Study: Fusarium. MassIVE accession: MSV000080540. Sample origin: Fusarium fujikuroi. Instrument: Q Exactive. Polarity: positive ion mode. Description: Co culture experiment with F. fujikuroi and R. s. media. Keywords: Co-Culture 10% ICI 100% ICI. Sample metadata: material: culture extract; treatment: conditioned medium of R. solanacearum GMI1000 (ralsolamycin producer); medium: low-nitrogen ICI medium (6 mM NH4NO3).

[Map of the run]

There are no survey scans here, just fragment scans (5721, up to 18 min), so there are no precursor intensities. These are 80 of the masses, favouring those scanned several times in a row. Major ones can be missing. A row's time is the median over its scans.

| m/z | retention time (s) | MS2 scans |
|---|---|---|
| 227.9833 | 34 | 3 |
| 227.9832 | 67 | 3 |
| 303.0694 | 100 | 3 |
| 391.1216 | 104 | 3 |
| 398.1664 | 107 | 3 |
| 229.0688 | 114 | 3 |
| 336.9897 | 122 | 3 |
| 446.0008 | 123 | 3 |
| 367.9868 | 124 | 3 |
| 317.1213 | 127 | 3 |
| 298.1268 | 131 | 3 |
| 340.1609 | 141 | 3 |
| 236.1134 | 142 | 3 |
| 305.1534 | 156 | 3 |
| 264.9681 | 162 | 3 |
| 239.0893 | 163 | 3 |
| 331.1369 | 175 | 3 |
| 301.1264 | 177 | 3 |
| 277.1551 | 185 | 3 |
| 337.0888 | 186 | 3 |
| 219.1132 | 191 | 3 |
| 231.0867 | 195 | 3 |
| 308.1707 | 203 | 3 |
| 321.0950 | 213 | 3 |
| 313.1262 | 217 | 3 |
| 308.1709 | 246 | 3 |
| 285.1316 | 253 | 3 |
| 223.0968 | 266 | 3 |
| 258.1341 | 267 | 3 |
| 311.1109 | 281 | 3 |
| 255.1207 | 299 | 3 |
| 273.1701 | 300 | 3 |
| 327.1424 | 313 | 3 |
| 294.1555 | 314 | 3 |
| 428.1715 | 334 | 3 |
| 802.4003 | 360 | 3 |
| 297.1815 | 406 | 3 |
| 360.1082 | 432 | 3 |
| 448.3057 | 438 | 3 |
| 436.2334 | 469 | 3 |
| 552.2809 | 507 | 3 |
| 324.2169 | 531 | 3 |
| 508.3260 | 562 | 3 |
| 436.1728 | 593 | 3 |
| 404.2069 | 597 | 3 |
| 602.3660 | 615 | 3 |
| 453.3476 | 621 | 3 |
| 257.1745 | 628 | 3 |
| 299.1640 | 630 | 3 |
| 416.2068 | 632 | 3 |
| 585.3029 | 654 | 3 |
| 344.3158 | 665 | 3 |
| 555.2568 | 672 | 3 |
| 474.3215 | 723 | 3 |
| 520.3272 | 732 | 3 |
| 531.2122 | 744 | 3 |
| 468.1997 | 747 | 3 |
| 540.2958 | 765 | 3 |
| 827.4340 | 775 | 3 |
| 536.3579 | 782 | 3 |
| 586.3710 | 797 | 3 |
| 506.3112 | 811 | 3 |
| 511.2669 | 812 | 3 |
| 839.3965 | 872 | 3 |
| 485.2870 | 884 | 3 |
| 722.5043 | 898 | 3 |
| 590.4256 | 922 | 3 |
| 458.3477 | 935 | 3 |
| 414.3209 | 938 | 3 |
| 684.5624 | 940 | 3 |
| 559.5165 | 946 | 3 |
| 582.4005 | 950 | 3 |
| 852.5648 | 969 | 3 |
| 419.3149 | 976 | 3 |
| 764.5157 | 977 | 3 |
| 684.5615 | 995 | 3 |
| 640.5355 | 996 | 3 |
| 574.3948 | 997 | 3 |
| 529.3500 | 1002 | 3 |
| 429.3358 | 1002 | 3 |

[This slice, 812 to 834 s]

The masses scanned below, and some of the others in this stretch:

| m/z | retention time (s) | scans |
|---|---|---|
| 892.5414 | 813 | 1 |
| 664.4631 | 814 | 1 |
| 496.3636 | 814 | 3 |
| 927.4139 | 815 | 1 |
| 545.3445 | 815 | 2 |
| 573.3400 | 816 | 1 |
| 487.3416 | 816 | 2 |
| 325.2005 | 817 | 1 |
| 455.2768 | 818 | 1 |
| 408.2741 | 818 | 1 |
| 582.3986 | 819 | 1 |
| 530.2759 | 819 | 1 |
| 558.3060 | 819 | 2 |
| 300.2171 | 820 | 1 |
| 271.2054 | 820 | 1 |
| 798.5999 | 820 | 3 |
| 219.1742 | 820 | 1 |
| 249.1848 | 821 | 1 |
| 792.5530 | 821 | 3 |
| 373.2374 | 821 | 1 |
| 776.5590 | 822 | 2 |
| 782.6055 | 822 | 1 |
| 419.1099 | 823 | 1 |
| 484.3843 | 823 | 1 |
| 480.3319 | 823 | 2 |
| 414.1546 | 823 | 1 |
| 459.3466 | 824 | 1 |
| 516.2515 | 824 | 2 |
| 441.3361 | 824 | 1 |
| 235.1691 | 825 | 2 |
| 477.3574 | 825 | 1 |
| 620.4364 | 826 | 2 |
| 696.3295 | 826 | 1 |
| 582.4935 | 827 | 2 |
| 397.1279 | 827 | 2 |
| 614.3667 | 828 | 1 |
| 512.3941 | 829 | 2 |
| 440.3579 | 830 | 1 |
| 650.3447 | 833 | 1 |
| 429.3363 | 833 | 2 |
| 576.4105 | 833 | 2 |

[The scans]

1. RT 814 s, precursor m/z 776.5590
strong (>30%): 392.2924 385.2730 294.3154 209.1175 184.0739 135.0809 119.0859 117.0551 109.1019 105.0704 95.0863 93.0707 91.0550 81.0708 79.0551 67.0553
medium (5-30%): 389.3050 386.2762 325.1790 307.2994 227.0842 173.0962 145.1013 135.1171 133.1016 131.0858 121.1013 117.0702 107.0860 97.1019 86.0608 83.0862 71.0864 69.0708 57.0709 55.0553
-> Ion formula C45H79NO7P+; adduct and structure open. Class: Glycerophospholipids.

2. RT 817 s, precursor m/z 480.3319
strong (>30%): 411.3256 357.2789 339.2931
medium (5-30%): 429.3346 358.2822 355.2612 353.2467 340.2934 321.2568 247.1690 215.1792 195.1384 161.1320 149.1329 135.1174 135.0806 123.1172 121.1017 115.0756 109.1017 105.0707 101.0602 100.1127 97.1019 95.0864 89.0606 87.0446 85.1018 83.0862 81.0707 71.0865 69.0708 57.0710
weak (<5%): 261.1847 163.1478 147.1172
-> Tentative composition C27H46NO6+.

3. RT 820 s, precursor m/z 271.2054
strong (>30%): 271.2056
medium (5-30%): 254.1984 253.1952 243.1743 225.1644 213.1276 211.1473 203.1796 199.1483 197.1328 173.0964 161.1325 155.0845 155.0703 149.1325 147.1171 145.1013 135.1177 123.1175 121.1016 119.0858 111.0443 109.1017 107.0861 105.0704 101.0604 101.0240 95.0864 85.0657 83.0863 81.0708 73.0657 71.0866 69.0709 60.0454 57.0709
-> Ion formula C19H27O+; adduct and structure open.

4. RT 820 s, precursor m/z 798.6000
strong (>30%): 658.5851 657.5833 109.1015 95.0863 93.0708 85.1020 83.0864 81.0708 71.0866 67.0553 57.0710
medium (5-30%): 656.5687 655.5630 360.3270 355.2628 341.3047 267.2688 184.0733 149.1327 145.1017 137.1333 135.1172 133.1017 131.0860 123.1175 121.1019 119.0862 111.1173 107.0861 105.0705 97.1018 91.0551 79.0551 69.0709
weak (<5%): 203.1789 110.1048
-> Ion formula C45H85NO8P+; adduct and structure open. Class: Glycerophospholipids.

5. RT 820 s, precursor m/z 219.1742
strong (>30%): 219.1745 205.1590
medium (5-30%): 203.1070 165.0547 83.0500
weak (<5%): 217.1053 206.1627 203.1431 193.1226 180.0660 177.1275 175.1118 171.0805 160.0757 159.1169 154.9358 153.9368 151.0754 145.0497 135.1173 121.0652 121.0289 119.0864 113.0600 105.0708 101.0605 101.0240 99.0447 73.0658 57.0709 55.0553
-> Ion formula C15H23O+; adduct and structure open. A better scan would help confirm this.
Chance of each structure:
2,6-di-tert-butyl-4-methoxyphenol, COc1cc(C(C)(C)C)c(O)c(C(C)(C)C)c1 as [M+H-H2O]+, p=0.17
3,5-Di-tert-butyl-4-hydroxybenzyl alcohol, CC(C)(C)c1cc(CO)cc(C(C)(C)C)c1O as [M+H-H2O]+, p=0.08
3,5-Di-tert-butylbenzaldehyde, CC(C)(C)c1cc(C=O)cc(C(C)(C)C)c1 as [M+H]+, p=0.03
something else, p=0.72

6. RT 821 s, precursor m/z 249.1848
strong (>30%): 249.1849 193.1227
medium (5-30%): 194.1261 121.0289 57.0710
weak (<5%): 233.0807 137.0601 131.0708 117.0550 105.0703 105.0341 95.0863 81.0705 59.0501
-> Mass differences fit C4H8 to 193.1227. Assigned product ions: 193.1227 C12H17O2+, 137.0601 C8H9O2+, 121.0289 C7H5O2+, 105.0703 C8H9+, 105.0341 C7H5O+, 57.0710 C4H9+. [M+H]+ of C16H24O2, probably 3',5'-Bis(tert-butyl)-4'-hydroxyacetophenone, CC(=O)c1cc(C(C)(C)C)c(O)c(C(C)(C)C)c1.
Chance of each structure for C16H24O2 [M+H]+:
3',5'-Bis(tert-butyl)-4'-hydroxyacetophenone, CC(=O)c1cc(C(C)(C)C)c(O)c(C(C)(C)C)c1, p=0.80
1-(3,5-dibutyl-4-hydroxyphenyl)ethanone, CCCCc1cc(C(C)=O)cc(CCCC)c1O, p=0.04
something else, p=0.16

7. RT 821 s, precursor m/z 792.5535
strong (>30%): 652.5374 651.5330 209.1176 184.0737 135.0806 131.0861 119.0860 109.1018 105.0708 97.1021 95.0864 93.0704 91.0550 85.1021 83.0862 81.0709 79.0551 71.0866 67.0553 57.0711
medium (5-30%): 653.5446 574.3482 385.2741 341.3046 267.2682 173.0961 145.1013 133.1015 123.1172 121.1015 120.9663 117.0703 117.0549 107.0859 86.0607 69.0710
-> Assigned product ions: 184.0737 C5H15NO4P+, 135.0806 C9H11O+, 95.0864 C7H11+, 81.0709 C6H9+. Ion formula C45H79NO8P+; adduct and structure open. Class: Glycerophospholipids.

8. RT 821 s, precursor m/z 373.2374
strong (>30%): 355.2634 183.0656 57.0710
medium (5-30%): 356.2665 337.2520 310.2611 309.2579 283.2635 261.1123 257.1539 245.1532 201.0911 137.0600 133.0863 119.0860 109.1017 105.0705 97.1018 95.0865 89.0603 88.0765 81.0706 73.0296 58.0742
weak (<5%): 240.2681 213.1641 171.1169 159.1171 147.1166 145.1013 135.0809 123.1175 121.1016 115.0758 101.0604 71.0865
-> Tentative composition C23H33O4+. This ion alone may not settle the call.

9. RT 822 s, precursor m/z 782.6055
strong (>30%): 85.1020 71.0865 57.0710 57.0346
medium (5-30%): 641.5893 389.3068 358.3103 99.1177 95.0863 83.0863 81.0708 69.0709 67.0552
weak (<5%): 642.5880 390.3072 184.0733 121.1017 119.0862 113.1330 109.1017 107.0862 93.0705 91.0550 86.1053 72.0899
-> Tentative composition C45H85NO7P+.

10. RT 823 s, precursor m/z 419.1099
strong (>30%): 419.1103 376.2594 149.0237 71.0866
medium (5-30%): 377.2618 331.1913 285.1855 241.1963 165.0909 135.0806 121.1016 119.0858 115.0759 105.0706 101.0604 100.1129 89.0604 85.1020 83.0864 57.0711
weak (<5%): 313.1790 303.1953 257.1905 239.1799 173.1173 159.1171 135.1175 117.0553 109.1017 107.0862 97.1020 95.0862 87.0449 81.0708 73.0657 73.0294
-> Ion C22H20NaO7+, likely [M+Na]+ of C22H20O7; structure open. This ion alone may not settle the call.

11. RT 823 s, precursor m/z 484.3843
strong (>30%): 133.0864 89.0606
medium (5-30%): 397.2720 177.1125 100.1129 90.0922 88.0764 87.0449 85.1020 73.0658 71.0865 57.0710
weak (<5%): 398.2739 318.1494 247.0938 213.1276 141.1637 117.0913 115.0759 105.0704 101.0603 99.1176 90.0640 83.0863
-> Assigned product ions: 133.0864 C6H13O3+, 89.0606 C4H9O2+. Tentatively CCCCCCCCCCOCCOCCOCCOCCOCCOCCOCCO or a related isomer (C24H50O8, [M+NH4]+). Class: Organooxygen compounds.
Chance of each structure for C24H50O8 [M+NH4]+:
CCCCCCCCCCOCCOCCOCCOCCOCCOCCOCCO, p=0.41
something else, p=0.59

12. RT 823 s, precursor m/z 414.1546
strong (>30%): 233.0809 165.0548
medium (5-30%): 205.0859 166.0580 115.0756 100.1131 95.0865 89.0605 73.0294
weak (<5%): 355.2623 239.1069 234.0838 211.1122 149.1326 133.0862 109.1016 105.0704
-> Appears at about the same time as scan 10, and together they fit one molecule, C22H20O7, as [M+Na]+ there and [M+NH4]+ here. Tentatively CC=CC1=CC2=CC(=O)C(C)(OC(=O)c3c(C)cc(O)cc3OC)C(=O)C2=CO1 or a related isomer (C22H20O7, [M+NH4]+).

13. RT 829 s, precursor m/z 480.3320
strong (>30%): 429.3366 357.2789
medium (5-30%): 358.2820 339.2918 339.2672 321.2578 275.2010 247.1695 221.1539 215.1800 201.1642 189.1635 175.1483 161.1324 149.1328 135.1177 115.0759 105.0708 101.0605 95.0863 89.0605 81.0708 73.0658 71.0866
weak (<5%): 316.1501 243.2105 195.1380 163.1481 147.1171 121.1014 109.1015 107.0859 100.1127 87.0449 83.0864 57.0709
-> Tentative composition C27H46NO6+. Class: Steroids and steroid derivatives.

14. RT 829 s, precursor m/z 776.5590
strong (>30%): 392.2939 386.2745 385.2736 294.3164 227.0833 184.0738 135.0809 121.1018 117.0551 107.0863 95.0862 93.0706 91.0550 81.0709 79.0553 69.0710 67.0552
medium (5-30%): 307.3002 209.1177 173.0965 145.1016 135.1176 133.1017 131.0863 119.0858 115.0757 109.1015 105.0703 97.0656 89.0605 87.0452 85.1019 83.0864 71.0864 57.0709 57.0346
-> Ion formula C45H79NO7P+; adduct and structure open.

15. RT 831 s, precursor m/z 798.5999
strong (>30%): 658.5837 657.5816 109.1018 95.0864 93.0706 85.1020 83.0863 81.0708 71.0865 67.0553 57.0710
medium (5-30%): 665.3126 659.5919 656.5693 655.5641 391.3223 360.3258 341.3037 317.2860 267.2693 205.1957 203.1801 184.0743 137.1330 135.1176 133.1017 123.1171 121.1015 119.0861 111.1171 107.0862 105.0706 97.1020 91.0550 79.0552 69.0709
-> Assigned product ions: 657.5816 C43H77O4+, 95.0864 C7H11+. Ion formula C45H85NO8P+; adduct and structure open. Class: Glycerophospholipids.

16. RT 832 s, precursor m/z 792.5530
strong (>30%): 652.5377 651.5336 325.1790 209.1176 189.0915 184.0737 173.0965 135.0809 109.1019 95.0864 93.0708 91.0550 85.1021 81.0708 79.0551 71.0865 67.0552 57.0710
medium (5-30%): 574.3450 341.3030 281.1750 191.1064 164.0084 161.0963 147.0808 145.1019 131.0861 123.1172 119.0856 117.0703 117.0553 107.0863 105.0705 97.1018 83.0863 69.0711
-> Assigned ions: 209.1176 C12H17O3+, 184.0737 C5H15NO4P+, 135.0809 C9H11O+. Ion formula C45H79NO8P+; adduct and structure open. Class: Glycerophospholipids.

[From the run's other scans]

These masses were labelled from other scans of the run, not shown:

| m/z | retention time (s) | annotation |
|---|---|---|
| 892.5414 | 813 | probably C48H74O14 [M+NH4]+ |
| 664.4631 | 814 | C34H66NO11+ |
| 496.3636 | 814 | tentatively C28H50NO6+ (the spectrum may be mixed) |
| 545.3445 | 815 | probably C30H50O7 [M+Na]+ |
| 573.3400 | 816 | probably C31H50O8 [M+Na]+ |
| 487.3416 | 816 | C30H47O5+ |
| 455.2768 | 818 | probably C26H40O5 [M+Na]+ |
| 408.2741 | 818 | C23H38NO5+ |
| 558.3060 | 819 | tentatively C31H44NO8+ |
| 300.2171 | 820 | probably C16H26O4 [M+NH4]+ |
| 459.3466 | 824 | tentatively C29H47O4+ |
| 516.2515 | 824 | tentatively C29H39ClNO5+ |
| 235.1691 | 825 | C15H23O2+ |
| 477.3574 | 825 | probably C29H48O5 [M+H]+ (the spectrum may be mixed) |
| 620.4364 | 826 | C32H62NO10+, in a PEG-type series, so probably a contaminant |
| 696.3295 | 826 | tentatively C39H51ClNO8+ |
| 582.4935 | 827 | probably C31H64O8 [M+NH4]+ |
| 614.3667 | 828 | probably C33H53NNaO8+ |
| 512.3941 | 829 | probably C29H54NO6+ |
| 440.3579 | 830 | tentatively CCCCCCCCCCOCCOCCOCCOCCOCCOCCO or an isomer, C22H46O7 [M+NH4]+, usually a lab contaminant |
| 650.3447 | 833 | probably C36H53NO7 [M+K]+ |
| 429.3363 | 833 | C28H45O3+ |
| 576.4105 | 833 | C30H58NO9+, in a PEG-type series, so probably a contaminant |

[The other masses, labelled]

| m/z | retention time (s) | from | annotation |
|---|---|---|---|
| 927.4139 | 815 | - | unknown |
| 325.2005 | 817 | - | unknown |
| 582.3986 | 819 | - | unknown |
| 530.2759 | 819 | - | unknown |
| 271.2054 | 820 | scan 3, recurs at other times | C19H27O+ (perhaps background, or a peak's tail) |
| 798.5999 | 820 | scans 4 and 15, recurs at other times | C45H85NO8P+ (perhaps background, or a peak's tail) |
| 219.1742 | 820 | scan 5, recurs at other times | probably C15H23O+ (perhaps background, or a peak's tail) |
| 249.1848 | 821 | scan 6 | likely 3',5'-Bis(tert-butyl)-4'-hydroxyacetophenone, C16H24O2 [M+H]+, usually a lab contaminant |
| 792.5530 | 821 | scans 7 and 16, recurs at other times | C45H79NO8P+ (perhaps background, or a peak's tail) |
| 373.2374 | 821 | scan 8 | tentatively C23H33O4+ |
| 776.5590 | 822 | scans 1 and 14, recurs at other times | C45H79NO7P+ (perhaps background, or a peak's tail) |
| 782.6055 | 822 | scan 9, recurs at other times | tentatively C45H85NO7P+ (perhaps background, or a peak's tail) |
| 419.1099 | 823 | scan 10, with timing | probably [M+Na]+ of the molecule that gives 414.1546 (C22H20O7) |
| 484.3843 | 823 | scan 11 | tentatively CCCCCCCCCCOCCOCCOCCOCCOCCOCCOCCO or an isomer, C24H50O8 [M+NH4]+, usually a lab contaminant |
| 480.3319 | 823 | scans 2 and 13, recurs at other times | tentatively C27H46NO6+ (perhaps background, or a peak's tail) |
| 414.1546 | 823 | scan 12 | tentatively CC=CC1=CC2=CC(=O)C(C)(OC(=O)c3c(C)cc(O)cc3OC)C(=O)C2=CO1 or an isomer, C22H20O7 [M+NH4]+ |
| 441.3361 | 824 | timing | probably [M+H-2H2O]+ of the molecule that gives 477.3574 (C29H48O5) |
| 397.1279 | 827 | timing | probably [M+H]+ of the molecule that gives 414.1546 (C22H20O7) |

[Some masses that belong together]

- At 823 s, 3 masses probably come from one molecule, tentatively CC=CC1=CC2=CC(=O)C(C)(OC(=O)c3c(C)cc(O)cc3OC)C(=O)C2=CO1 or an isomer (C22H20O7): 414.1546 [M+NH4]+, 397.1279 [M+H]+ and 419.1099 [M+Na]+.
- At 825 s, 2 masses probably come from one molecule, C29H48O5: 477.3574 [M+H]+ and 441.3361 [M+H-2H2O]+.